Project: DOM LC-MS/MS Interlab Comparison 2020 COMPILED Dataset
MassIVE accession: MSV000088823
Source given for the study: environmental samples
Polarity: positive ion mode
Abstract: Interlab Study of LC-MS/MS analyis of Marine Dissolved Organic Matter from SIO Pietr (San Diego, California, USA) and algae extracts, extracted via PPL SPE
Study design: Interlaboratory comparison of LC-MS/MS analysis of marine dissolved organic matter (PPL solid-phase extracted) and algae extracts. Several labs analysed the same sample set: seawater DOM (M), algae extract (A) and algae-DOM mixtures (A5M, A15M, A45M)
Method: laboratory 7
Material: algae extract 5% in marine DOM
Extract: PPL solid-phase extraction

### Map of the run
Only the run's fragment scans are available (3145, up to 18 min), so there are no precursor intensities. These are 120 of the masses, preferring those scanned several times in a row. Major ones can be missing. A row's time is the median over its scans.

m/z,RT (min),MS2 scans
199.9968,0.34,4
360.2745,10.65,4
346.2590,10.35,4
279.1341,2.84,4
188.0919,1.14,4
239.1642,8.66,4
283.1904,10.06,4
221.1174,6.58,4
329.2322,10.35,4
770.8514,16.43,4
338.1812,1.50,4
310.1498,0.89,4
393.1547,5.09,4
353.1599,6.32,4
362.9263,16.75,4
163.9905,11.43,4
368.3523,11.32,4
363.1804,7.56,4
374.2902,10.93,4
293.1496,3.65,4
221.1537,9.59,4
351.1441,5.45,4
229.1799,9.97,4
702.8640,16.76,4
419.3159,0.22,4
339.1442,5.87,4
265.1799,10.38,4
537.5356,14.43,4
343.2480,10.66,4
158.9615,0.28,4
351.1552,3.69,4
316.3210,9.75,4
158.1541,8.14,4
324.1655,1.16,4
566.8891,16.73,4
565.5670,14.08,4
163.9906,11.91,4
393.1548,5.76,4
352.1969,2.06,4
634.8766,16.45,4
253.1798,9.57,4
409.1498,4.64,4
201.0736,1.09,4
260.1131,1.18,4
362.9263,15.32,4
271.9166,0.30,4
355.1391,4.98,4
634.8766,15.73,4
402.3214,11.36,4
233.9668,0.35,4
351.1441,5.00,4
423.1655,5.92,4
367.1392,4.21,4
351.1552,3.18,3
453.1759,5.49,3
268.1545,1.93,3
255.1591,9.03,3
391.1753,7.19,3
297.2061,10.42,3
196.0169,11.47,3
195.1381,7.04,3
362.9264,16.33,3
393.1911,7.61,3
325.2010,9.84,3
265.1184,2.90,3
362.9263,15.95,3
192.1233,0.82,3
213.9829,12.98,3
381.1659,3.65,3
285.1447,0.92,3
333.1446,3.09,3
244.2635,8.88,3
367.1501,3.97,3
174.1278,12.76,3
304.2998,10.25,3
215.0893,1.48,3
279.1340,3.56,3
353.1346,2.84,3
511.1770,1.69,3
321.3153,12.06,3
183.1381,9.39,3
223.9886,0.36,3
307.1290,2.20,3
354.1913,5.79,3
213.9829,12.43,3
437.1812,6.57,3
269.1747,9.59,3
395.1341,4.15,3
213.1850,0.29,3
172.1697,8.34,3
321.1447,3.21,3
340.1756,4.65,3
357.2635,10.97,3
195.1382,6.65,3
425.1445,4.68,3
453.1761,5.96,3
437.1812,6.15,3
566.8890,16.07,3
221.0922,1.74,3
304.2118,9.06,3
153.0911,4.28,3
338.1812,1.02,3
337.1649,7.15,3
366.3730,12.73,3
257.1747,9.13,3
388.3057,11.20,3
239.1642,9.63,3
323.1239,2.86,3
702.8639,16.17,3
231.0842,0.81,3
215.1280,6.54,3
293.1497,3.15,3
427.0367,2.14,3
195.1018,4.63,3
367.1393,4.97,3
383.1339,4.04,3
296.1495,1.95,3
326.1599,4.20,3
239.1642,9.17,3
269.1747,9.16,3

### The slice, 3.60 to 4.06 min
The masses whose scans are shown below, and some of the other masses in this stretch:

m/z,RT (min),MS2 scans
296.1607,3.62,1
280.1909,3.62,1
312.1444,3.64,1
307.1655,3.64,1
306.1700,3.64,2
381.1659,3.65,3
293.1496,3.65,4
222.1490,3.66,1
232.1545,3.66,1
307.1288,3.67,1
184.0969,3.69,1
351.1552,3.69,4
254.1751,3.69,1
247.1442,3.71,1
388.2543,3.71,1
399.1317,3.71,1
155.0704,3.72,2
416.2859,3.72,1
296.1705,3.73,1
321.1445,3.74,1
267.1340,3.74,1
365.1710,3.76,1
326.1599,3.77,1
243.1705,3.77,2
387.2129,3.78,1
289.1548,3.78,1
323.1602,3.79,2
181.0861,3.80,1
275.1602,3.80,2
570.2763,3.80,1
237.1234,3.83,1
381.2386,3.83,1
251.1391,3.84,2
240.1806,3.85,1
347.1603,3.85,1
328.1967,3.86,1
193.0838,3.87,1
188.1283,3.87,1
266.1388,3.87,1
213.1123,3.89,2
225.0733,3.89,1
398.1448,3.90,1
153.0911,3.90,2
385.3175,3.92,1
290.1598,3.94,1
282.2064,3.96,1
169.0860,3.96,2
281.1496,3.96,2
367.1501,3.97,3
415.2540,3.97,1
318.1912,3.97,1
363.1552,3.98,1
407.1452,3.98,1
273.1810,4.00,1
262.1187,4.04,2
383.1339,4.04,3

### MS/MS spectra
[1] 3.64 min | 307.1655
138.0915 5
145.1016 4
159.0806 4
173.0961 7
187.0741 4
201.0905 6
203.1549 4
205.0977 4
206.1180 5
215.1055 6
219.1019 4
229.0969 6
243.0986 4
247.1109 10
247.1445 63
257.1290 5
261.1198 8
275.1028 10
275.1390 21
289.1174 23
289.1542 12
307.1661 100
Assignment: Ion formula probably C16H23N2O4+. (p = 0.75).
Peaks:
  307.1661 precursor
  275.1390 C15H19N2O3+ loss of CH4O
  257.1290 C15H17N2O2+
  247.1445 C14H19N2O2+ loss of C2H4O2
  229.0969 C13H13N2O2+
  219.1019 C13H15O3+ loss of C3H8N2O
  206.1180 C12H16NO2+
  205.0977 C11H13N2O2+
  203.1549 C13H19N2+
  173.0961 C12H13O+
  159.0806 C11H11O+
  145.1016 C11H13+
  138.0915 C8H12NO+

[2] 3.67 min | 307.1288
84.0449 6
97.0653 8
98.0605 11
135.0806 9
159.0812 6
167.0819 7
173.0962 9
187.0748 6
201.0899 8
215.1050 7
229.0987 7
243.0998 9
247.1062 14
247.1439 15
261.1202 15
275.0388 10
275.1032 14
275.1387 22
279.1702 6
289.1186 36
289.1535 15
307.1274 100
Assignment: Losses from the precursor: H2O to 289.1186, CH4O to 275.1032. Low-mass fragments fit 173.0962 C12H13O+, 167.0819 C8H11N2O2+, 135.0806 C9H11O+, 98.0605 C5H8NO+, 97.0653 C6H9O+, 84.0449 C4H6NO+. Possible markers: 84.0449 (glutamate or glutamine fragment).

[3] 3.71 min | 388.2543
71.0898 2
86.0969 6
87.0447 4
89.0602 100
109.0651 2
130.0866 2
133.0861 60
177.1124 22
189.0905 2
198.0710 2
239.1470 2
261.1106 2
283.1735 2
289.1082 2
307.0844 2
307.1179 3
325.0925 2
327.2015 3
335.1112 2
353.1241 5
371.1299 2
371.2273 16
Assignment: Likely Octaethylene glycol, OCCOCCOCCOCCOCCOCCOCCOCCO (C16H34O9, [M+NH4]+). (p = 0.88). Likely class: Organooxygen compounds.
Chance of each structure for C16H34O9 [M+NH4]+:
  0.88 Octaethylene glycol, OCCOCCOCCOCCOCCOCCOCCOCCO
  0.12 not listed
Peaks:
  177.1124 C8H17O4+ (piece *CCOCCOCCOCCO)
  133.0861 C6H13O3+ (piece *CCOCCOCCO)
  89.0602 C4H9O2+ (piece *CCOCCO)
  87.0447 C4H7O2+

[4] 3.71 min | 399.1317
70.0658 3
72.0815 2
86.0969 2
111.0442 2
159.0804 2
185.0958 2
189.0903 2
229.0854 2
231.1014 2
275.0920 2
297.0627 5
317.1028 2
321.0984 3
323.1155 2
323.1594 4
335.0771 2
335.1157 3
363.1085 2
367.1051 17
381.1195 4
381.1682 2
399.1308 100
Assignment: Losses from the precursor: CH2O2 + H2O to 335.1157. Low-mass fragments fit 111.0442 C6H7O2+, 86.0969 C5H12N+, 70.0658 C4H8N+. Possible markers: 70.0658 (proline immonium).

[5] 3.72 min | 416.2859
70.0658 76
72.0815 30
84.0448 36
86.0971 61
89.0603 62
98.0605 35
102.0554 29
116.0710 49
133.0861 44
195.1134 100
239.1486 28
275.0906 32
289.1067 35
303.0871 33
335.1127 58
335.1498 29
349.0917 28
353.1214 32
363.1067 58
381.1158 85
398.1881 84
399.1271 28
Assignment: Ion formula probably C18H42NO9+. A better scan would help confirm this.

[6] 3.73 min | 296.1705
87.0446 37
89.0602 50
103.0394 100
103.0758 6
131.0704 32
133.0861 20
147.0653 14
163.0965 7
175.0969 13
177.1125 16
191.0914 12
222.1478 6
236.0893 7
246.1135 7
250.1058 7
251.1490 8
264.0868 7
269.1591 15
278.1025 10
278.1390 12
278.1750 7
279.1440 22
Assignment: Tentatively 1,4,7,10,13,16-hexaoxacyclooctadecan-2-one, O=C1COCCOCCOCCOCCOCCO1 (C12H22O7, [M+NH4]+). (p = 0.64).
Chance of each structure for C12H22O7 [M+NH4]+:
  0.64 1,4,7,10,13,16-hexaoxacyclooctadecan-2-one, O=C1COCCOCCOCCOCCOCCO1
  0.36 not listed
Peaks:
  279.1440 C12H23O7+ loss of NH3
  251.1490 C11H23O6+ loss of CH3NO
  191.0914 C8H15O5+
  177.1125 C8H17O4+
  175.0969 C8H15O4+
  163.0965 C7H15O4+
  147.0653 C6H11O4+
  133.0861 C6H13O3+
  131.0704 C6H11O3+
  103.0758 C5H11O2+
  103.0394 C4H7O3+
  89.0602 C4H9O2+
  87.0446 C4H7O2+

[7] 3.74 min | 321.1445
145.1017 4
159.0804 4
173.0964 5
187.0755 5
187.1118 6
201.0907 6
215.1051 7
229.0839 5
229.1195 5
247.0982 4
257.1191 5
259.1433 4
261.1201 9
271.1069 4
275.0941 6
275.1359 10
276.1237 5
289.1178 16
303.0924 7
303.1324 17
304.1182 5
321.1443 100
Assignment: Composition C16H21N2O5+; not identified further.

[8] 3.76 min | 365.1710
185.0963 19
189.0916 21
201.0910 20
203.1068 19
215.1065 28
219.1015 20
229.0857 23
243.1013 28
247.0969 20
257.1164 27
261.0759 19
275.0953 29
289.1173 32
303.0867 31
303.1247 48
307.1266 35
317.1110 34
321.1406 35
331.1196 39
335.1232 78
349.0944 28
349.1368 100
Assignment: Ion formula probably C18H25N2O6+. A better scan would help confirm this.

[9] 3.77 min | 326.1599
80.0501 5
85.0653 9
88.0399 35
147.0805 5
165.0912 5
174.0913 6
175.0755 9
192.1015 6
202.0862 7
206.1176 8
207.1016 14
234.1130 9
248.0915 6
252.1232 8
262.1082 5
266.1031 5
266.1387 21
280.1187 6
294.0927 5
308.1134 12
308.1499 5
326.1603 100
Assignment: Composition C16H24NO6+; not identified further. (p = 0.99).
Peaks:
  326.1603 precursor
  308.1499 C16H22NO5+ loss of H2O
  280.1187 C14H18NO5+ loss of C2H6O
  266.1387 C14H20NO4+ loss of C2H4O2
  266.1031 C13H16NO5+ loss of C3H8O
  262.1082 C14H16NO4+
  252.1232 C13H18NO4+ loss of C3H6O2
  234.1130 C13H16NO3+ loss of C3H8O3
  207.1016 C12H15O3+
  206.1176 C12H16NO2+
  192.1015 C11H14NO2+
  175.0755 C11H11O2+
  174.0913 C11H12NO+
  165.0912 C10H13O2+
  147.0805 C10H11O+
  88.0399 C3H6NO2+
  85.0653 C5H9O+
  80.0501 C5H6N+

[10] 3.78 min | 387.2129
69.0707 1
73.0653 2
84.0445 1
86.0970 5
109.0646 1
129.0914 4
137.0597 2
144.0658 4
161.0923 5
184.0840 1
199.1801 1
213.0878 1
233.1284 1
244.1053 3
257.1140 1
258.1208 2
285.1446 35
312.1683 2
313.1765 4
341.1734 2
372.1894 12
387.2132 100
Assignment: Formula candidates: C18H31N2O7+, score 0.50. Low-mass fragments fit 161.0923 C6H13N2O3+, 144.0658 C6H10NO3+, 129.0914 C7H13O2+, 86.0970 C5H12N+.

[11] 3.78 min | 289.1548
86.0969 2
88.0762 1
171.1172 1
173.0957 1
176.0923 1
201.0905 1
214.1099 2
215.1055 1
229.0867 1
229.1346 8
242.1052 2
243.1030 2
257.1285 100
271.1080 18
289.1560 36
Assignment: [M+H]+ of C16H20N2O3; a weak lead is COC(=O)c1ccc(C)cc1C1=NC(C)(C(C)C)C(=O)N1 or something close to it. (p = 0.67).
Chance of each structure for C16H20N2O3 [M+H]+:
  0.33 COC(=O)c1ccc(C)cc1C1=NC(C)(C(C)C)C(=O)N1
  0.16 Imazamethabenz methyl (meta), COC(=O)c1cc(C)ccc1C1=NC(C)(C(C)C)C(=O)N1
  0.06 Rollipyrrole, C=CC1=C(C)C(=O)NC1(C=C1NC(=O)C(CC)=C1C)OC
  0.04 CCC1=C(C)C(=O)NC1=Cc1[nH]c(C)c(C(=O)OC)c1C
  0.41 not listed
Peaks:
  289.1560 precursor
  257.1285 C15H17N2O2+ loss of CH4O
  229.1346 C14H17N2O+ loss of C2H4O2

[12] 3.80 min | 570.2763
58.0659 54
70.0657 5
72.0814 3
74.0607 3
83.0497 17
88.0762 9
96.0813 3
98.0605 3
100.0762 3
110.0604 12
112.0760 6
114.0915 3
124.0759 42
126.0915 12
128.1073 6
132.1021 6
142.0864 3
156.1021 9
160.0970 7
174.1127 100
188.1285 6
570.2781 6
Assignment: Ion formula probably C24H44NO14+. (p = 0.67).
Peaks:
  570.2781 precursor
  188.1285 C9H18NO3+
  174.1127 C8H16NO3+
  160.0970 C7H14NO3+
  156.1021 C8H14NO2+
  132.1021 C6H14NO2+
  128.1073 C7H14NO+
  126.0915 C7H12NO+
  124.0759 C7H10NO+
  112.0760 C6H10NO+
  110.0604 C6H8NO+
  88.0762 C4H10NO+
  83.0497 C5H7O+
  70.0657 C4H8N+
  58.0659 C3H8N+

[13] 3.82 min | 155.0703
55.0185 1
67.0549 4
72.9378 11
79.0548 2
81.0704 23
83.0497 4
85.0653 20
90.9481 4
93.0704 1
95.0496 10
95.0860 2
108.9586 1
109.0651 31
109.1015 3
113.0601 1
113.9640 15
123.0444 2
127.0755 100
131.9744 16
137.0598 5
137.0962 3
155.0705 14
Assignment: Composition C8H11O3+; not identified further. (p = 1.00).
Peaks:
  155.0705 precursor
  137.0598 C8H9O2+ loss of H2O
  127.0755 C7H11O2+ loss of CO
  109.0651 C7H9O+ loss of CH2O2
  95.0496 C6H7O+ loss of C2H4O2
  85.0653 C5H9O+ loss of C3H2O2
  81.0704 C6H9+ loss of C2H2O3
  67.0549 C5H7+ loss of C3H4O3

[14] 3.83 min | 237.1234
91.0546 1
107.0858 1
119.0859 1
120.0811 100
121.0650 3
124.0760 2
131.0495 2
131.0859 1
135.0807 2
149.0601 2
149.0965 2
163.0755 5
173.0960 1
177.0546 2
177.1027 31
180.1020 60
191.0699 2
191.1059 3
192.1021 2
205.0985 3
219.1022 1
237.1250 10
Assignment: [M+H]+ of C12H16N2O3; a weak lead is methyl (2S)-2-[(2-aminoacetyl)amino]-3-phenylpropanoate, COC(=O)C(Cc1ccccc1)NC(=O)CN or something close to it. (p = 0.52). Likely class: Carboxylic acids and derivatives.
Chance of each structure for C12H16N2O3 [M+H]+:
  0.43 methyl (2S)-2-[(2-aminoacetyl)amino]-3-phenylpropanoate, COC(=O)C(Cc1ccccc1)NC(=O)CN
  0.57 not listed
Peaks:
  237.1250 precursor
  180.1020 C10H14NO2+ loss of C2H3NO
  177.1027 C10H13N2O+ loss of C2H4O2
  163.0755 C10H11O2+ loss of C2H6N2O
  120.0811 C8H10N+

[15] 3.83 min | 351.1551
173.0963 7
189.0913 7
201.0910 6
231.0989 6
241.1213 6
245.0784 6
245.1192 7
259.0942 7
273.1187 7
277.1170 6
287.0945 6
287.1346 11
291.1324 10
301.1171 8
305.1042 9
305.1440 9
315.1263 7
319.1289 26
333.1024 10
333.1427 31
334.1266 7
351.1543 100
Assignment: Ion formula probably C17H23N2O6+.

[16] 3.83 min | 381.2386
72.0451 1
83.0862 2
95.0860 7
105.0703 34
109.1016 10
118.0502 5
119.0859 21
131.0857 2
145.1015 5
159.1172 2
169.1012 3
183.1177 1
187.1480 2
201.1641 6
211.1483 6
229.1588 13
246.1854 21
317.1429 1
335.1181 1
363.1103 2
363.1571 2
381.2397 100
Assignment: Ion formula probably C20H33N2O5+. Another ion of the same compound would help confirm this. (p = 0.79).
Peaks:
  381.2397 precursor
  246.1854 C16H24NO+
  229.1588 C16H21O+
  201.1641 C15H21+
  187.1480 C14H19+
  169.1012 C13H13+
  159.1172 C12H15+
  145.1015 C11H13+
  131.0857 C10H11+
  119.0859 C9H11+
  118.0502 C4H8NO3+
  109.1016 C8H13+
  105.0703 C8H9+
  95.0860 C7H11+
  83.0862 C6H11+
  72.0451 C3H6NO+

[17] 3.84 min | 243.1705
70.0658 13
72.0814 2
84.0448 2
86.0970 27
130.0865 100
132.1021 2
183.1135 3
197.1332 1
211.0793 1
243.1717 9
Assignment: Likely formula C12H22N2O3 ([M+H]+, ion C12H23N2O3+). (p = 0.98).
Peaks:
  243.1717 precursor
  130.0865 C6H12NO2+
  86.0970 C5H12N+
  70.0658 C4H8N+

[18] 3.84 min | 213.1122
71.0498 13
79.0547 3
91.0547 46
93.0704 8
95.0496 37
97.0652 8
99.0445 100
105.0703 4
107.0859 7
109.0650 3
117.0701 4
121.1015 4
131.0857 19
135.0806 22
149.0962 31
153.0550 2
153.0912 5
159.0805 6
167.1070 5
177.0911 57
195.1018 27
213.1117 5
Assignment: Likely formula C11H16O4 ([M+H]+, ion C11H17O4+). (p = 0.84).
Chance of each structure for C11H16O4 [M+H]+:
  0.25 1-(2-methyl-5-oxooxolan-2-yl)hexane-2,5-dione, CC(=O)CCC(=O)CC1(C)CCC(=O)O1
  0.04 4-[(2-methyl-5-oxooxolan-2-yl)methyl]pent-4-enoic acid, C=C(CCC(=O)O)CC1(C)CCC(=O)O1
  0.71 not listed
Peaks:
  213.1117 precursor
  195.1018 C11H15O3+ loss of H2O
  177.0911 C11H13O2+ loss of 2 H2O
  167.1070 C10H15O2+ loss of CH2O2
  159.0805 C11H11O+ loss of 3 H2O
  153.0912 C9H13O2+ loss of C2H4O2
  149.0962 C10H13O+ loss of CH2O2 + H2O
  135.0806 C9H11O+ loss of C2H6O3
  131.0857 C10H11+
  107.0859 C8H11+
  99.0445 C5H7O2+
  97.0652 C6H9O+
  95.0496 C6H7O+
  93.0704 C7H9+
  91.0547 C7H7+
  71.0498 C4H7O+

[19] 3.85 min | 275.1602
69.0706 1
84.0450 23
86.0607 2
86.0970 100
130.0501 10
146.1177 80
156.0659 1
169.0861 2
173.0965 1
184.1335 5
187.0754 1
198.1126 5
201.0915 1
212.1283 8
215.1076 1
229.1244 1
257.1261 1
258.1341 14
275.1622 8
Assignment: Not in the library, but it fragments like gamma-Glutamylleucine (CC(C)CC(NC(=O)CCC(N)C(=O)O)C(=O)O) offset by +14.0157 = +CH2. So [M+H]+ of C12H22N2O5. Suggests one more CH2 (methylated form or homolog).
Peaks:
  275.1622 precursor
  258.1341 C12H20NO5+ loss of NH3
  212.1283 C11H18NO3+ loss of CH5NO2
  198.1126 C10H16NO3+ loss of C2H7NO2
  184.1335 C10H18NO2+ loss of C2H5NO3
  169.0861 C9H13O3+
  156.0659 C7H10NO3+
  146.1177 C7H16NO2+
  130.0501 C5H8NO3+
  86.0970 C5H12N+
  86.0607 C4H8NO+
  84.0450 C4H6NO+

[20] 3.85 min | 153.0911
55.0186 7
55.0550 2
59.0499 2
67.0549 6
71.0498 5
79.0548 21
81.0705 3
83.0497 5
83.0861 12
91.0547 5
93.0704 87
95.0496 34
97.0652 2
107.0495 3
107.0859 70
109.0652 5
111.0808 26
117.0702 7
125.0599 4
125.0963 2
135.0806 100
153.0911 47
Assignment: Composition C9H13O2+; not identified further. Possibly formed in the source. (p = 1.00).
Peaks:
  153.0911 precursor
  135.0806 C9H11O+ loss of H2O
  117.0702 C9H9+ loss of 2 H2O
  111.0808 C7H11O+ loss of C2H2O
  109.0652 C7H9O+ loss of C2H4O
  107.0859 C8H11+ loss of CH2O2
  95.0496 C6H7O+ loss of C3H6O
  93.0704 C7H9+ loss of C2H4O2
  91.0547 C7H7+ loss of C2H6O2
  83.0861 C6H11+ loss of C3H2O2
  83.0497 C5H7O+ loss of C4H6O
  79.0548 C6H7+ loss of C3H6O2
  71.0498 C4H7O+ loss of C5H6O
  67.0549 C5H7+ loss of C4H6O2
  55.0186 C3H3O+ loss of C6H10O

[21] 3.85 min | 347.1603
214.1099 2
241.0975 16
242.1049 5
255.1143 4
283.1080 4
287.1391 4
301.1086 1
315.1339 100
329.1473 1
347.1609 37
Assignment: Composition C18H23N2O5+; not identified further.

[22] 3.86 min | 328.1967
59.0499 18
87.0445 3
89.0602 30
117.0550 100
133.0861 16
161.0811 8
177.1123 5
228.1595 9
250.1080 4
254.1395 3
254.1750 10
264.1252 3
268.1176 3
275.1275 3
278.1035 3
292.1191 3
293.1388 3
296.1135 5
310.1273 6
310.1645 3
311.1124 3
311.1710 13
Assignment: Tentatively COC(=O)COCCOCCOCCOCCOCCO (C13H26O8, [M+NH4]+). (p = 0.69). Likely class: Carboxylic acids and derivatives.
Chance of each structure for C13H26O8 [M+NH4]+:
  0.69 COC(=O)COCCOCCOCCOCCOCCO
  0.31 not listed
Peaks:
  311.1710 C13H27O8+ loss of NH3
  228.1595 C12H22NO3+
  177.1123 C8H17O4+
  161.0811 C7H13O4+
  133.0861 C6H13O3+
  117.0550 C5H9O3+
  89.0602 C4H9O2+
  59.0499 C3H7O+

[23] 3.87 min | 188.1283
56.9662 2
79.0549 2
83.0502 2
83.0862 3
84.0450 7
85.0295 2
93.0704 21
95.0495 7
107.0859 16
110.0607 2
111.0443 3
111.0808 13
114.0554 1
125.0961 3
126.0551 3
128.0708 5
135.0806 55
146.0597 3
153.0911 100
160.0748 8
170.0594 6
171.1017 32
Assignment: Composition C9H18NO3+; not identified further. (p = 1.00). Likely class: Lactones.
Peaks:
  171.1017 C9H15O3+ loss of NH3
  153.0911 C9H13O2+ loss of H2O + NH3
  135.0806 C9H11O+ loss of 2 H2O + NH3
  111.0808 C7H11O+ loss of C2H7NO2
  107.0859 C8H11+
  95.0495 C6H7O+
  93.0704 C7H9+

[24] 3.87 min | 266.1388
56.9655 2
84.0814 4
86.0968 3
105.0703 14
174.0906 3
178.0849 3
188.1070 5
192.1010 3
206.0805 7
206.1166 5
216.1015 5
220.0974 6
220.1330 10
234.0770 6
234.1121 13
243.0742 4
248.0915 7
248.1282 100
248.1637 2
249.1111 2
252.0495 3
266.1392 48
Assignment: Composition C14H20NO4+; not identified further. (p = 1.00).
Peaks:
  266.1392 precursor
  248.1282 C14H18NO3+ loss of H2O
  220.1330 C13H18NO2+ loss of CH2O2
  220.0974 C12H14NO3+ loss of C2H6O
  188.1070 C12H14NO+ loss of C2H6O3
  105.0703 C8H9+
  84.0814 C5H10N+

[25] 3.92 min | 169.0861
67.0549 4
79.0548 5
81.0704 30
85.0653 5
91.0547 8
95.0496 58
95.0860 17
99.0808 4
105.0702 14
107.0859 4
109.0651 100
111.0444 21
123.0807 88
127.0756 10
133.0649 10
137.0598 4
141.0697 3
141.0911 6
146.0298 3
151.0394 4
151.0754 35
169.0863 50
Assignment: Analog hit: 3-hydroxy-4,6-nonadienoic acid | CCC=CC=CC(O)CC(=O)O | [M+H-H2O]+ | delta +15.9949 | +O. Ion formula C9H13O3+. The link is tentative.
Peaks:
  169.0863 precursor
  151.0754 C9H11O2+ loss of H2O
  133.0649 C9H9O+ loss of 2 H2O
  127.0756 C7H11O2+ loss of C2H2O
  123.0807 C8H11O+ loss of CH2O2
  111.0444 C6H7O2+ loss of C3H6O
  109.0651 C7H9O+ loss of C2H4O2
  107.0859 C8H11+ loss of CH2O3
  105.0702 C8H9+ loss of CH2O2 + H2O
  95.0496 C6H7O+ loss of C3H6O2
  91.0547 C7H7+ loss of C2H6O3
  81.0704 C6H9+ loss of C3H4O3
  79.0548 C6H7+ loss of C3H6O3
  67.0549 C5H7+

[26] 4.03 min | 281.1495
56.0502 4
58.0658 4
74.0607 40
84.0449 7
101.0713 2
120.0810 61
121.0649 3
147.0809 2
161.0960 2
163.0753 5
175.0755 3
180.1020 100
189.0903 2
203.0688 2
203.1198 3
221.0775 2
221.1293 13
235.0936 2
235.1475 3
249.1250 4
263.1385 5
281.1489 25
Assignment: Likely formula C14H20N2O4 ([M+H]+, ion C14H21N2O4+). (p = 0.97). Likely class: Carboxylic acids and derivatives.
Chance of each structure for C14H20N2O4 [M+H]+:
  0.21 COC(=O)C(Cc1ccccc1)NC(=O)C(N)C(C)O (in silico)
  0.79 not listed
Peaks:
  281.1489 precursor
  249.1250 C13H17N2O3+ loss of CH4O
  221.1293 C12H17N2O2+ loss of C2H4O2
  180.1020 C10H14NO2+
  163.0753 C10H11O2+
  120.0810 C8H10N+
  84.0449 C4H6NO+
  74.0607 C3H8NO+
  56.0502 C3H6N+

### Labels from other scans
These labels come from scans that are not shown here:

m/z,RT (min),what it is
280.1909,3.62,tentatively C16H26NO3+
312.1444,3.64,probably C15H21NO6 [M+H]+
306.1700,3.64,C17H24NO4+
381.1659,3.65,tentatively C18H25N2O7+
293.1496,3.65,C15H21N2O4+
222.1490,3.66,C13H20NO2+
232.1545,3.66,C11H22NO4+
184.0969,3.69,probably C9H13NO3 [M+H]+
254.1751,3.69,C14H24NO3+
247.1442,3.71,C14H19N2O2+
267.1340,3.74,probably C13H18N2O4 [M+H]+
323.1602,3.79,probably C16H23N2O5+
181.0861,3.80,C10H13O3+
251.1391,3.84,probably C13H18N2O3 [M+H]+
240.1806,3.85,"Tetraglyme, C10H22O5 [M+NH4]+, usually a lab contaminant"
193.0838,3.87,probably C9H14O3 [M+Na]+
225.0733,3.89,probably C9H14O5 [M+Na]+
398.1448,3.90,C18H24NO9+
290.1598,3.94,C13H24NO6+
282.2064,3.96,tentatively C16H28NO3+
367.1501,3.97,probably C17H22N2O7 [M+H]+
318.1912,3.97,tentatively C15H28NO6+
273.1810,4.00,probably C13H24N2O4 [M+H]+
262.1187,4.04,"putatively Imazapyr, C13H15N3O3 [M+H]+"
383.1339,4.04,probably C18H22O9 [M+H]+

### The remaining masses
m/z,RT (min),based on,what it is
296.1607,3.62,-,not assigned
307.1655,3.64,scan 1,tentatively C16H23N2O4+
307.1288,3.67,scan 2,not assigned
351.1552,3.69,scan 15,tentatively C17H23N2O6+
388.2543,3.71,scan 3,"likely Octaethylene glycol, C16H34O9 [M+NH4]+, usually a lab contaminant"
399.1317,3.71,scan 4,not assigned
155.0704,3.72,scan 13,C8H11O3+
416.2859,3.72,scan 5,tentatively C18H42NO9+
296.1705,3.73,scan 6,"tentatively 1,4,7,10,13,16-hexaoxacyclooctadecan-2-one, C12H22O7 [M+NH4]+, usually a lab contaminant"
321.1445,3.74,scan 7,probably C16H21N2O5+
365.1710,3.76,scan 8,tentatively C18H25N2O6+
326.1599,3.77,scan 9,C16H24NO6+
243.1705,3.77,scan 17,probably C12H22N2O3 [M+H]+
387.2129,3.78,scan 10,not assigned
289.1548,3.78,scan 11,"tentatively COC(=O)c1ccc(C)cc1C1=NC(C)(C(C)C)C(=O)N1 or an isomer, C16H20N2O3 [M+H]+"
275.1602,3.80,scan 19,probably C12H22N2O5 [M+H]+
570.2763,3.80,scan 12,tentatively C24H44NO14+
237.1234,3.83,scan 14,"tentatively methyl (2S)-2-[(2-aminoacetyl)amino]-3-phenylpropanoate or an isomer, C12H16N2O3 [M+H]+"
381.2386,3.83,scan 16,tentatively C20H33N2O5+
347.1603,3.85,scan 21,probably C18H23N2O5+
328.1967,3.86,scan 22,"tentatively COC(=O)COCCOCCOCCOCCOCCO, C13H26O8 [M+NH4]+, usually a lab contaminant"
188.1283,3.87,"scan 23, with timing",probably [M+NH4]+ of the molecule that gives 193.0838 (C9H14O3)
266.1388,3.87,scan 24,C14H20NO4+
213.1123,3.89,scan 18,probably C11H16O4 [M+H]+
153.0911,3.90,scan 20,C9H13O2+
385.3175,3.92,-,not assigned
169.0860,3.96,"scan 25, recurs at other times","C9H13O3+ (perhaps background, or a peak's tail)"
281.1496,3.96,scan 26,probably C14H20N2O4 [M+H]+
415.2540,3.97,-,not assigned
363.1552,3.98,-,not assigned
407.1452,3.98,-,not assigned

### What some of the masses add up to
- At 3.87 min, 2 masses probably come from one molecule, C9H14O3: 193.0838 [M+Na]+ and 188.1283 [M+NH4]+.